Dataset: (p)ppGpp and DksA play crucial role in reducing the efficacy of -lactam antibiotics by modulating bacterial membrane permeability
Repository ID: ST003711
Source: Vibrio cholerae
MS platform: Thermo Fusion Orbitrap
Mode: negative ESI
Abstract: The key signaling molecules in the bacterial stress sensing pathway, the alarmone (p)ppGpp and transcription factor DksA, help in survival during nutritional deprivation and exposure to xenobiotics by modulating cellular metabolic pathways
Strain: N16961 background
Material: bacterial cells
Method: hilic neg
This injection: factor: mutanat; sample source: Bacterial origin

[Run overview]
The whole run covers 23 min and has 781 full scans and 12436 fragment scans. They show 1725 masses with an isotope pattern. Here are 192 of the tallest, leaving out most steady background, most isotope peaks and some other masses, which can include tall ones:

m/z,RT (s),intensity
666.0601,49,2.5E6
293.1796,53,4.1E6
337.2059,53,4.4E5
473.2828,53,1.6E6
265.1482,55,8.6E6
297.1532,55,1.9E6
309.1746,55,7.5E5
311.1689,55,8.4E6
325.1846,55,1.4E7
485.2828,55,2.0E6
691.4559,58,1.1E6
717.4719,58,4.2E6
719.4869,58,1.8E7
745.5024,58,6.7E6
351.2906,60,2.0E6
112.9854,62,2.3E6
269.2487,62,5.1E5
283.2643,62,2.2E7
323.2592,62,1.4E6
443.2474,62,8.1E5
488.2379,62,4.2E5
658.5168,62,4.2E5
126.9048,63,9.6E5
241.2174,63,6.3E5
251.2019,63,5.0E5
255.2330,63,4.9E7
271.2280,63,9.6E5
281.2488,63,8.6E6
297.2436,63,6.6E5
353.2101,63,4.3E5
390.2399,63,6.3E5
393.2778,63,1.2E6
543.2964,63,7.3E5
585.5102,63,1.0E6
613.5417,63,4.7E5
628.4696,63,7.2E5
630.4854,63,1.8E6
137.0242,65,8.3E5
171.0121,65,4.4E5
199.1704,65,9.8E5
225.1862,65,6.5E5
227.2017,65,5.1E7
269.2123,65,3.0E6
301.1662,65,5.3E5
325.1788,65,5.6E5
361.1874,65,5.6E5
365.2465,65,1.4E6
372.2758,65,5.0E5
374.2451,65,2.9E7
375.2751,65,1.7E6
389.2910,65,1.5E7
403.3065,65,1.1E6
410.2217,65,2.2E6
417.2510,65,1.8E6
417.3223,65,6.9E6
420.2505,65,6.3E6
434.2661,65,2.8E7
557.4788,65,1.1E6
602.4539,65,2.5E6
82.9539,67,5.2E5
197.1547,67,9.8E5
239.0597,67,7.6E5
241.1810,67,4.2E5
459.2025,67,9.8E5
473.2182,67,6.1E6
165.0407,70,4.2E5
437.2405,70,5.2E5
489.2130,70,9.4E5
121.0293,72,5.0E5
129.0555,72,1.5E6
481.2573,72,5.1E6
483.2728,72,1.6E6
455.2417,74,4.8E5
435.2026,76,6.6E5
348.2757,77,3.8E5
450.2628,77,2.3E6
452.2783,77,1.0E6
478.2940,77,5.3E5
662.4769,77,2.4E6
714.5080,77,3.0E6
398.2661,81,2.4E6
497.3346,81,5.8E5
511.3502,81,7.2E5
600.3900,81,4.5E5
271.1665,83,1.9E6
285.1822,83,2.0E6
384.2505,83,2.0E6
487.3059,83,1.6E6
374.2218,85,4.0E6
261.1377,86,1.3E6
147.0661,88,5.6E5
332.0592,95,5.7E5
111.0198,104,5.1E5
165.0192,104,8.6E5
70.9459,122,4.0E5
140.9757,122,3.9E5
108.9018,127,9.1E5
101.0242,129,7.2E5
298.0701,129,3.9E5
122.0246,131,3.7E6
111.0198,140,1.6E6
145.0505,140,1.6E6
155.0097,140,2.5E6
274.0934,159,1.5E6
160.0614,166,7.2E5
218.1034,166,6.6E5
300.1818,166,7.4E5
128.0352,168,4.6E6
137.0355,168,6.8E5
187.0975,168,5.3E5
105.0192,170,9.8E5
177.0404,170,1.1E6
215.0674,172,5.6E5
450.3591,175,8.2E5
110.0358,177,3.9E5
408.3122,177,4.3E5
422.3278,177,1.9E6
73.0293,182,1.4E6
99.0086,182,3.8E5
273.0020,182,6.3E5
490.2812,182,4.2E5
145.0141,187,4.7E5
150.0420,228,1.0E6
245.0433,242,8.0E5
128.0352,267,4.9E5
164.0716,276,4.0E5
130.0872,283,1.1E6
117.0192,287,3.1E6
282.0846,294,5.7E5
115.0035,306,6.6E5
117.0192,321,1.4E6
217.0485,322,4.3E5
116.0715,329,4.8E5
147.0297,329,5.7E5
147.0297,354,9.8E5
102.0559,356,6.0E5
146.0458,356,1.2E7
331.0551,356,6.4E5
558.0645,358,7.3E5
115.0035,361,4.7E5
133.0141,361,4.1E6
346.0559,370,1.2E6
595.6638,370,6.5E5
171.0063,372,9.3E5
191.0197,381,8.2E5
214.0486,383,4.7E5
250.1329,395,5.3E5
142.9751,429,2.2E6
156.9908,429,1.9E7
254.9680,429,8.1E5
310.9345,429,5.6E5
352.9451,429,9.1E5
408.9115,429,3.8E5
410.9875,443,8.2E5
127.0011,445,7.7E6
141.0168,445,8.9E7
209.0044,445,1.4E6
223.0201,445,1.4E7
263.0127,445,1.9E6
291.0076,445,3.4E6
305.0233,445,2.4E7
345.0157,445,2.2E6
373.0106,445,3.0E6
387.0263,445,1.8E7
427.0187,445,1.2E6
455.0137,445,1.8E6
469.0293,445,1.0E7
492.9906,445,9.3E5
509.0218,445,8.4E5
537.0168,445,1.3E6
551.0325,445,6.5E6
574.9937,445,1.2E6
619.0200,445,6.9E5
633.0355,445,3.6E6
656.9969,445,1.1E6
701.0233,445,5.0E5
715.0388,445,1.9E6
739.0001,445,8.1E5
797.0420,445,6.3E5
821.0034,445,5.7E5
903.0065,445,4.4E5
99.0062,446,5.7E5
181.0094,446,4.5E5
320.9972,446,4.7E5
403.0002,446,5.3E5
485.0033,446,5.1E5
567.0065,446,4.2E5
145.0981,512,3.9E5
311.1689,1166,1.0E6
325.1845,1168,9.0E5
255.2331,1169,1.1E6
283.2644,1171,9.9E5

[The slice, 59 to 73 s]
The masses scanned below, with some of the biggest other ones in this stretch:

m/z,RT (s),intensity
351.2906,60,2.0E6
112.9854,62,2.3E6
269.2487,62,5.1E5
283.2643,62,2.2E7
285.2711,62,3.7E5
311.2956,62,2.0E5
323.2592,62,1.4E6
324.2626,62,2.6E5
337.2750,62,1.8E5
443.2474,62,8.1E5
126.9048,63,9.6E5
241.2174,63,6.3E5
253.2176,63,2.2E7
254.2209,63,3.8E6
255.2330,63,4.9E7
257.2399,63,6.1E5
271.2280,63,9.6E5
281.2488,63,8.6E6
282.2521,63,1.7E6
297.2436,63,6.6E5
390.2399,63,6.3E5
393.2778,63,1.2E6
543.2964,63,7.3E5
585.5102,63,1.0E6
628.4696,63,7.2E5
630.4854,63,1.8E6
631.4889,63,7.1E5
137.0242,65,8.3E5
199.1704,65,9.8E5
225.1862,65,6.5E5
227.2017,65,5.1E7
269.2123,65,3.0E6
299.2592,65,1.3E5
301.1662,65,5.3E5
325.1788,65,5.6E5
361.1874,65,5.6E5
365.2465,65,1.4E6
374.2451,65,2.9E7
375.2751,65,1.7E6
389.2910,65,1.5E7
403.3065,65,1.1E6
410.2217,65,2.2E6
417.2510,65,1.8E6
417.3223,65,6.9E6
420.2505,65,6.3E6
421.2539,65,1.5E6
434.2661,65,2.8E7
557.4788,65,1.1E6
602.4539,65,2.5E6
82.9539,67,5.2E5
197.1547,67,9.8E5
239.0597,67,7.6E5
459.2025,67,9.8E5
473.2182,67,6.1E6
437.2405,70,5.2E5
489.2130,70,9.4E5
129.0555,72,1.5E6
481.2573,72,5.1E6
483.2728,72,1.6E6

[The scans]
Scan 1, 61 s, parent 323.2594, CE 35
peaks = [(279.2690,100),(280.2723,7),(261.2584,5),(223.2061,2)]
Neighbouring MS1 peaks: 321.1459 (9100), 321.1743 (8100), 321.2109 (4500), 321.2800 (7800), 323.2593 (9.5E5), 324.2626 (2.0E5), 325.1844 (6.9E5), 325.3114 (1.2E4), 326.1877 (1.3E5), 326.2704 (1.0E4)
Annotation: Ion C20H35O3-, likely [M-H]- of C20H36O3; structure open.
Peak assignments: m/z 261.2584 C19H33- loss of CH2O3 | m/z 279.2690 C19H35O- loss of CO2

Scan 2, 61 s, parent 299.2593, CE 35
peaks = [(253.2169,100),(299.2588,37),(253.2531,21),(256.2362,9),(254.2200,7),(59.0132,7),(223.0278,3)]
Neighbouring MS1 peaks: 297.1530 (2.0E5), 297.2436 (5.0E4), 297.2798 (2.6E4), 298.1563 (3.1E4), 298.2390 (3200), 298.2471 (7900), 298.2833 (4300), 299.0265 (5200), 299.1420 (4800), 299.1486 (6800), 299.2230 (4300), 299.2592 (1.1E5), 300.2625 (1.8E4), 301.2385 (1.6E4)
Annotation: Ion formula C18H35O3-; adduct and structure open.
Peak assignments: m/z 59.0132 C2H3O2- | m/z 253.2169 C16H29O2- loss of C2H6O | m/z 253.2531 C17H33O- loss of CH2O2 | m/z 299.2588 C18H35O3- (precursor)

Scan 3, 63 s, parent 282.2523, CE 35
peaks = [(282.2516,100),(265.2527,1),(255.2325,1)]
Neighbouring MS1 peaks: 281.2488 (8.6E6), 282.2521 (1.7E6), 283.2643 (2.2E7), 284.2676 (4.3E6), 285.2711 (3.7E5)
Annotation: Best ion formula, uncertain: C18H33O2-. The selected precursor is its M+1 isotope peak.

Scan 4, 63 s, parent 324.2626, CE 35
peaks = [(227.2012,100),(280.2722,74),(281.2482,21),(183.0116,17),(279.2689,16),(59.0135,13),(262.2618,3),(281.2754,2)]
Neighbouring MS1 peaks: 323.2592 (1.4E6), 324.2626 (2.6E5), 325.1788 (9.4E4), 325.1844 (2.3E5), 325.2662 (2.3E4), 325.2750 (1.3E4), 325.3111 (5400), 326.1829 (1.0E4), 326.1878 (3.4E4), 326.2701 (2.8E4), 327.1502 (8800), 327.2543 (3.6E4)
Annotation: Ion C20H35O3-, likely [M-H]- of C20H36O3; structure open. The selected precursor is its M+1 isotope peak.

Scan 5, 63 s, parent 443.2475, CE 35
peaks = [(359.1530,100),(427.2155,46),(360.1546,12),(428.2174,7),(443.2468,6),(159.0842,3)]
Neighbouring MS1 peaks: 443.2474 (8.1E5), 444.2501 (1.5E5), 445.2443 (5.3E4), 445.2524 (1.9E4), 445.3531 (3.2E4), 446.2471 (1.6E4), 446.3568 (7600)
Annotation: Ion C23H39O6S-; neutral C23H40O6S, RDBE 4; structure open.
Peak assignments: m/z 359.1530 C17H27O6S- loss of C6H12 | m/z 427.2155 C22H35O6S- loss of CH4 | m/z 443.2468 C23H39O6S- (precursor)

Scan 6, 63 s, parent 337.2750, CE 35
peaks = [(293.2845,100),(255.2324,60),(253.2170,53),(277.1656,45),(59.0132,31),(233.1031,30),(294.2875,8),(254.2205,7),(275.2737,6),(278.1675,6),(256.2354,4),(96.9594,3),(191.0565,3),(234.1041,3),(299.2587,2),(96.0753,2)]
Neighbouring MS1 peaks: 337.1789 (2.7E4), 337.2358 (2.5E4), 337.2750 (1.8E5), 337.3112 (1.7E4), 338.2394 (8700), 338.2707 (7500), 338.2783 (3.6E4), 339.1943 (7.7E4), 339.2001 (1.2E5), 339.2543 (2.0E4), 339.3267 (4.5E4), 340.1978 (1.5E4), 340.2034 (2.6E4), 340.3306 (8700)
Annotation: Ion C21H37O3-, likely [M-H]- of C21H38O3; structure open.
Peak assignments: m/z 59.0132 C2H3O2- | m/z 253.2170 C16H29O2- loss of C5H8O | m/z 255.2324 C16H31O2- loss of C5H6O | m/z 275.2737 C20H35- loss of CH2O3 | m/z 293.2845 C20H37O- loss of CO2

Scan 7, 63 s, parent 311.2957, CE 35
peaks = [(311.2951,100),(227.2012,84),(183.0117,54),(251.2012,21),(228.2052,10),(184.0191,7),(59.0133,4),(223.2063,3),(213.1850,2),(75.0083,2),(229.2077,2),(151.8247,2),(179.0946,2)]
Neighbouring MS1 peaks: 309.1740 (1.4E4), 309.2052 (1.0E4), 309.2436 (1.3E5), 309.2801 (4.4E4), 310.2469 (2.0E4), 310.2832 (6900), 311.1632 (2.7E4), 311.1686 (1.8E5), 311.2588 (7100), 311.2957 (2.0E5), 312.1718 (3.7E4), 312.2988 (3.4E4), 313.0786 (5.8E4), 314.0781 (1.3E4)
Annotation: Best ion formula, uncertain: C20H39O2-. The spectrum may be mixed.

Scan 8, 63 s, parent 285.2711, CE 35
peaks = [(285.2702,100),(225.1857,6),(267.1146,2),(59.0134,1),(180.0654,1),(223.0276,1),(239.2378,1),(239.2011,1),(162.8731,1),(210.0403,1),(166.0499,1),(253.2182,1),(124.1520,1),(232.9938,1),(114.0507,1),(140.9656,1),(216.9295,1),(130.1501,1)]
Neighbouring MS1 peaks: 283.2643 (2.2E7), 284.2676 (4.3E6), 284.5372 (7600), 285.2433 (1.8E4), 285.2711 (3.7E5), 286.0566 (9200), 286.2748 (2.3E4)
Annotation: No annotation.

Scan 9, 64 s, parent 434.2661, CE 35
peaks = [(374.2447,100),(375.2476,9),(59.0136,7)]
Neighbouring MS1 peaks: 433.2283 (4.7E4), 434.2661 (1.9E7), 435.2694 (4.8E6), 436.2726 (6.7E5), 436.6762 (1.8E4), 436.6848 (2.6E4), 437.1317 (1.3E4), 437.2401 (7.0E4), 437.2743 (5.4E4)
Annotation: Ion C23H36N3O5-, likely [M+CH3COO]- of C21H33N3O3; structure open.

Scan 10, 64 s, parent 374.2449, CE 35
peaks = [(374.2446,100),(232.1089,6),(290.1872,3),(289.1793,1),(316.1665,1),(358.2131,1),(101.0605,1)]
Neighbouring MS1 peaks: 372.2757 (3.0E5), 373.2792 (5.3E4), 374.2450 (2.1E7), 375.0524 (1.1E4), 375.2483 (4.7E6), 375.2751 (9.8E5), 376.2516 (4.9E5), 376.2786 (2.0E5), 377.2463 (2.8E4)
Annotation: Comes out with scan 9, and the two masses fit one molecule, C21H33N3O3, as [M+CH3COO]- there and [M-H]- here. The ion is then C21H32N3O3-.
Peak assignments: m/z 101.0605 C5H9O2- | m/z 232.1089 C12H14N3O2- | m/z 289.1793 C18H25O3- loss of C3H7N3 | m/z 290.1872 C16H24N3O2- loss of C5H8O | m/z 316.1665 C17H22N3O3- loss of C4H10 | m/z 358.2131 C20H28N3O3- loss of CH4 | m/z 374.2446 C21H32N3O3- (precursor)

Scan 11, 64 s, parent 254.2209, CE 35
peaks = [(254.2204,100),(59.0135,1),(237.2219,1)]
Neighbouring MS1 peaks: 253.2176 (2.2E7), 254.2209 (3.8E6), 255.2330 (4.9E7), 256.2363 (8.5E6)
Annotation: Best ion formula, uncertain: C16H29O2-. The selected precursor is its M+1 isotope peak.

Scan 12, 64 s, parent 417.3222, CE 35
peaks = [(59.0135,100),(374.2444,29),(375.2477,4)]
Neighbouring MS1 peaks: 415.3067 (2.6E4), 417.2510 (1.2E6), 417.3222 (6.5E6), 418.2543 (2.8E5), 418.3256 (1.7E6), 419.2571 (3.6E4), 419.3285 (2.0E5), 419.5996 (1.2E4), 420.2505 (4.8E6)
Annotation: Ion formula C23H45O6-; adduct and structure open.
Peak assignments: m/z 59.0135 C2H3O2-

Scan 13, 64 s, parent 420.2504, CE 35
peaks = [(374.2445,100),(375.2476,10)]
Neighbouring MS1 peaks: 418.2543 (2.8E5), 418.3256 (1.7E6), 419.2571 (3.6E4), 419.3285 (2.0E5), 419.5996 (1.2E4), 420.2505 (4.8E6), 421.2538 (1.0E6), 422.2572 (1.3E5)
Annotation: Appears at about the same time as scan 9, and together they fit one molecule, C21H33N3O3, as [M+CH3COO]- there and [M+HCOO]- here. So this ion is probably C22H34N3O5-.
Peak assignments: m/z 374.2445 C21H32N3O3- loss of CH2O2

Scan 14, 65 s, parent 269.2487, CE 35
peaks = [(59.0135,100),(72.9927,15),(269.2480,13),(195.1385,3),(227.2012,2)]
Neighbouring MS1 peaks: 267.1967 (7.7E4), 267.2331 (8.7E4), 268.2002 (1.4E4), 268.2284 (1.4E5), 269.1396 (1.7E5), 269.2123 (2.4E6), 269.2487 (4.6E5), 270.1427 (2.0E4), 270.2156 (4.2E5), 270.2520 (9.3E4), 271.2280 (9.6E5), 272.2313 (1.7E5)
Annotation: Ion formula C17H33O2-; adduct and structure open.
Peak assignments: m/z 59.0135 C2H3O2- | m/z 269.2480 C17H33O2- (precursor)

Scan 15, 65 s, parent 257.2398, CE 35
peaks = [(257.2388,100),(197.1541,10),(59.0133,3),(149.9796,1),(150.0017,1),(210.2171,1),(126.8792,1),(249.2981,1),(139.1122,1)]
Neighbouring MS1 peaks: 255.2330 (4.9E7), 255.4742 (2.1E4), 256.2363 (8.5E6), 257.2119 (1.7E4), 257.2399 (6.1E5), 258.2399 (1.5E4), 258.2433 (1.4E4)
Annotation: Unknown.

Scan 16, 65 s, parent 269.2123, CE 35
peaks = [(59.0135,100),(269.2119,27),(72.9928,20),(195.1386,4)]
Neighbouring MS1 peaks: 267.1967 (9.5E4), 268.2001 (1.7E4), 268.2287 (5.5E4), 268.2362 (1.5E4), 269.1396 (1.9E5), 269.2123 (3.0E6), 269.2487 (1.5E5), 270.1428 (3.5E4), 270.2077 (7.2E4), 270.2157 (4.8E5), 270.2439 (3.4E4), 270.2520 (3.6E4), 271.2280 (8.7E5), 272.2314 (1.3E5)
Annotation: Ion C16H29O3-, likely [M-H]- of C16H30O3; structure open.
Peak assignments: m/z 59.0135 C2H3O2- | m/z 72.9928 C2HO3- | m/z 269.2119 C16H29O3- (precursor)

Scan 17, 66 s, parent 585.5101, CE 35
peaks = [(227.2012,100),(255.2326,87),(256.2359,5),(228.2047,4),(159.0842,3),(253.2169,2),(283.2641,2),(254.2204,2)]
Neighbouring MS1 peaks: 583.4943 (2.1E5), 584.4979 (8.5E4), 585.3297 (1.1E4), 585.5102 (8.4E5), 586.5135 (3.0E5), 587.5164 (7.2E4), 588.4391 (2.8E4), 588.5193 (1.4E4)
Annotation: Formula only (level 4): ion C35H69O6-; adduct uncertain.
Peak assignments: m/z 227.2012 C14H27O2- | m/z 255.2326 C16H31O2-

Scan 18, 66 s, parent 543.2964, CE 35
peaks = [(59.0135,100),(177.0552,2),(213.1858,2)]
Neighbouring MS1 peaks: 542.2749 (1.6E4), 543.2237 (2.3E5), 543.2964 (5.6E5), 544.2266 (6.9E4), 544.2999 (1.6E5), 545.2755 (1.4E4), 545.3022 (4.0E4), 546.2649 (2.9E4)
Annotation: Level 4: C31H44O8 | [M-H]-.
Peak assignments: m/z 59.0135 C2H3O2-

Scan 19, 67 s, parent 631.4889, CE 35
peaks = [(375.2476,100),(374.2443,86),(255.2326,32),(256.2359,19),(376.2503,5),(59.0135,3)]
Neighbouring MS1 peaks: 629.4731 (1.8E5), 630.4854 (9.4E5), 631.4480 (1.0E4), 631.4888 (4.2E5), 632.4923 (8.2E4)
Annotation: Ranked ion formulas (unconfirmed): C34H67N2O8- 0.08.

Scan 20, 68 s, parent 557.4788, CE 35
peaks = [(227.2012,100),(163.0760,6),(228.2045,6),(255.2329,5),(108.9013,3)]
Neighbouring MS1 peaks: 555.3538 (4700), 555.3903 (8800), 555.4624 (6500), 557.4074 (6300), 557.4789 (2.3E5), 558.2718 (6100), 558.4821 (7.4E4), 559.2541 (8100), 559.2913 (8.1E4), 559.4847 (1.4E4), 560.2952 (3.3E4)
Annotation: Best ion formula, uncertain: C33H65O6-. Another ion of the same compound would help confirm this.
Peak assignments: m/z 163.0760 C10H11O2- | m/z 227.2012 C14H27O2- | m/z 255.2329 C16H31O2-

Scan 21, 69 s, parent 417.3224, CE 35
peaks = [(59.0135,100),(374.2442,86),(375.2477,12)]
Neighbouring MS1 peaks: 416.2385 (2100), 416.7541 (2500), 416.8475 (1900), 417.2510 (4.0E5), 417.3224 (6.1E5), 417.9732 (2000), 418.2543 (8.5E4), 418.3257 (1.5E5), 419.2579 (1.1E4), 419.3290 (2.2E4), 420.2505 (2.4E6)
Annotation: Ion formula C23H45O6-; adduct and structure open. A better scan would help confirm this.
Peak assignments: m/z 59.0135 C2H3O2-

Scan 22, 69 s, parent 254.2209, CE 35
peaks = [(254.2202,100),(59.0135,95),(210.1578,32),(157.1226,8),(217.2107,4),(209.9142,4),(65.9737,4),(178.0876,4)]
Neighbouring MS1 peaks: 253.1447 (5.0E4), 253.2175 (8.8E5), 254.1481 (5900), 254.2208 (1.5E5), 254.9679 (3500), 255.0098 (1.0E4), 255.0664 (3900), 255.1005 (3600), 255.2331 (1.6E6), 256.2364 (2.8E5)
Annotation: Best ion formula, uncertain: C16H29O2-. The selected precursor is its M+1 isotope peak.

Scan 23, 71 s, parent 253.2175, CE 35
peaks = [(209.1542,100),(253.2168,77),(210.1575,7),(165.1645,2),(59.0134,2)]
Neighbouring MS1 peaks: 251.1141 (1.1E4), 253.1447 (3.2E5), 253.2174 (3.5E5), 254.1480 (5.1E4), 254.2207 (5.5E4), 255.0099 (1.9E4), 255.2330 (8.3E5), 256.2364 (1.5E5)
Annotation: Ion formula C16H29O2-; adduct and structure open.
Peak assignments: m/z 209.1542 C13H21O2- loss of C3H8 | m/z 253.2168 C16H29O2- (precursor)

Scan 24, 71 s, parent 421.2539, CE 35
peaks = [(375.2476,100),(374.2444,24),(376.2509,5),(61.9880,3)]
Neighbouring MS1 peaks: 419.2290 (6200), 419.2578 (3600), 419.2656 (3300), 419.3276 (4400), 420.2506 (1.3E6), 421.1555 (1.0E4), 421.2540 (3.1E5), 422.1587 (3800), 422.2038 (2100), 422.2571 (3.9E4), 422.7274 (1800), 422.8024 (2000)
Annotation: Ion formula C22H34N3O5-; adduct and structure open. The selected precursor is its M+1 isotope peak.

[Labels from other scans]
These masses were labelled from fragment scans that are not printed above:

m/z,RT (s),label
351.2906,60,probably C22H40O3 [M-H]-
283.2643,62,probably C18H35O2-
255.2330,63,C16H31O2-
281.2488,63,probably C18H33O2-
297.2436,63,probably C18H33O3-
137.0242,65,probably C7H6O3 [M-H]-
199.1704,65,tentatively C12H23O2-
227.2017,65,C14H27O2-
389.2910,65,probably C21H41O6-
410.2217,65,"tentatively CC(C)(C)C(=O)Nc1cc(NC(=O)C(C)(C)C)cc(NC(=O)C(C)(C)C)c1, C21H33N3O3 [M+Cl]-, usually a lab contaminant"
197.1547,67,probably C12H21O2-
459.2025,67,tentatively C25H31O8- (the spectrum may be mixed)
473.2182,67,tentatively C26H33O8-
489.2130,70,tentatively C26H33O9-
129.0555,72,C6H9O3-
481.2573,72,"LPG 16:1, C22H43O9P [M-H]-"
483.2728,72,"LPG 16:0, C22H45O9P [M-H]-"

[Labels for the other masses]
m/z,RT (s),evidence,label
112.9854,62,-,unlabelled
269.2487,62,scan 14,C17H33O2-
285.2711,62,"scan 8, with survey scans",probably an isotope peak of 283.2643
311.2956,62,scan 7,tentatively C20H39O2- (the spectrum may be mixed)
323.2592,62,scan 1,probably C20H36O3 [M-H]-
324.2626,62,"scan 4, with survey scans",probably an isotope peak of 323.2592
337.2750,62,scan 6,probably C21H38O3 [M-H]-
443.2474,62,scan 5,C23H39O6S-
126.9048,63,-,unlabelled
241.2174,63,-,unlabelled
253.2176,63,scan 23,C16H29O2-
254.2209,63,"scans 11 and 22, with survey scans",probably an isotope peak of 253.2176
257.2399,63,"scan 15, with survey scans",probably an isotope peak of 255.2330
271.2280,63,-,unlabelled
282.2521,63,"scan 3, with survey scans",probably an isotope peak of 281.2488
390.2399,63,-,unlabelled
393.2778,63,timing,probably [M+Cl]- of the molecule that gives 417.3223 (C21H42O4)
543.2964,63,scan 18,probably C31H44O8 [M-H]-
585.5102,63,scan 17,C35H69O6-
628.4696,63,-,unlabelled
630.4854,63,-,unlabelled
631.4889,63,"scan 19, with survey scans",probably an isotope peak of 630.4854
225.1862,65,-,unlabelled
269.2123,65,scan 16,probably C16H30O3 [M-H]-
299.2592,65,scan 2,C18H35O3-
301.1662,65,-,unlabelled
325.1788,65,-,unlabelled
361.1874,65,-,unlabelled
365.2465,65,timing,probably [M+Cl]- of the molecule that gives 389.2910 (C19H38O4)
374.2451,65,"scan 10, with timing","probably [M-H]- of the molecule that gives 410.2217 (C21H33N3O3), usually a lab contaminant"
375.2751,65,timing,probably [M+HCOO]- of the molecule that gives 389.2910 (C19H38O4)
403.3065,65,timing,probably [M+HCOO]- of the molecule that gives 417.3223 (C21H42O4)
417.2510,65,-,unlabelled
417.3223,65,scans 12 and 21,"C23H45O6-, which with 403.3065 and 393.2778 fits [M+CH3COO]- of C21H42O4"
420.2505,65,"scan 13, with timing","probably [M+HCOO]- of the molecule that gives 410.2217 (C21H33N3O3), usually a lab contaminant"
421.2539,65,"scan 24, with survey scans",probably an isotope peak of 420.2505
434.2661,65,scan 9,probably C21H33N3O3 [M+CH3COO]-
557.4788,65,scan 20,tentatively C33H65O6-
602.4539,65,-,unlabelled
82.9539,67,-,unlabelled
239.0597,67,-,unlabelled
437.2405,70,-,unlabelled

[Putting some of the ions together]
- At 65 s, 3 masses probably come from one molecule, tentatively CC(C)(C)C(=O)Nc1cc(NC(=O)C(C)(C)C)cc(NC(=O)C(C)(C)C)c1 (C21H33N3O3), usually a lab contaminant: 410.2217 [M+Cl]-, 374.2451 [M-H]- and 420.2505 [M+HCOO]-.
- At 65 s, 3 masses probably come from one molecule, C21H42O4: 417.3223 [M+CH3COO]-, 403.3065 [M+HCOO]- and 393.2778 [M+Cl]-.
- At 65 s, 3 masses probably come from one molecule, C19H38O4: 389.2910 [M+CH3COO]-, 375.2751 [M+HCOO]- and 365.2465 [M+Cl]-.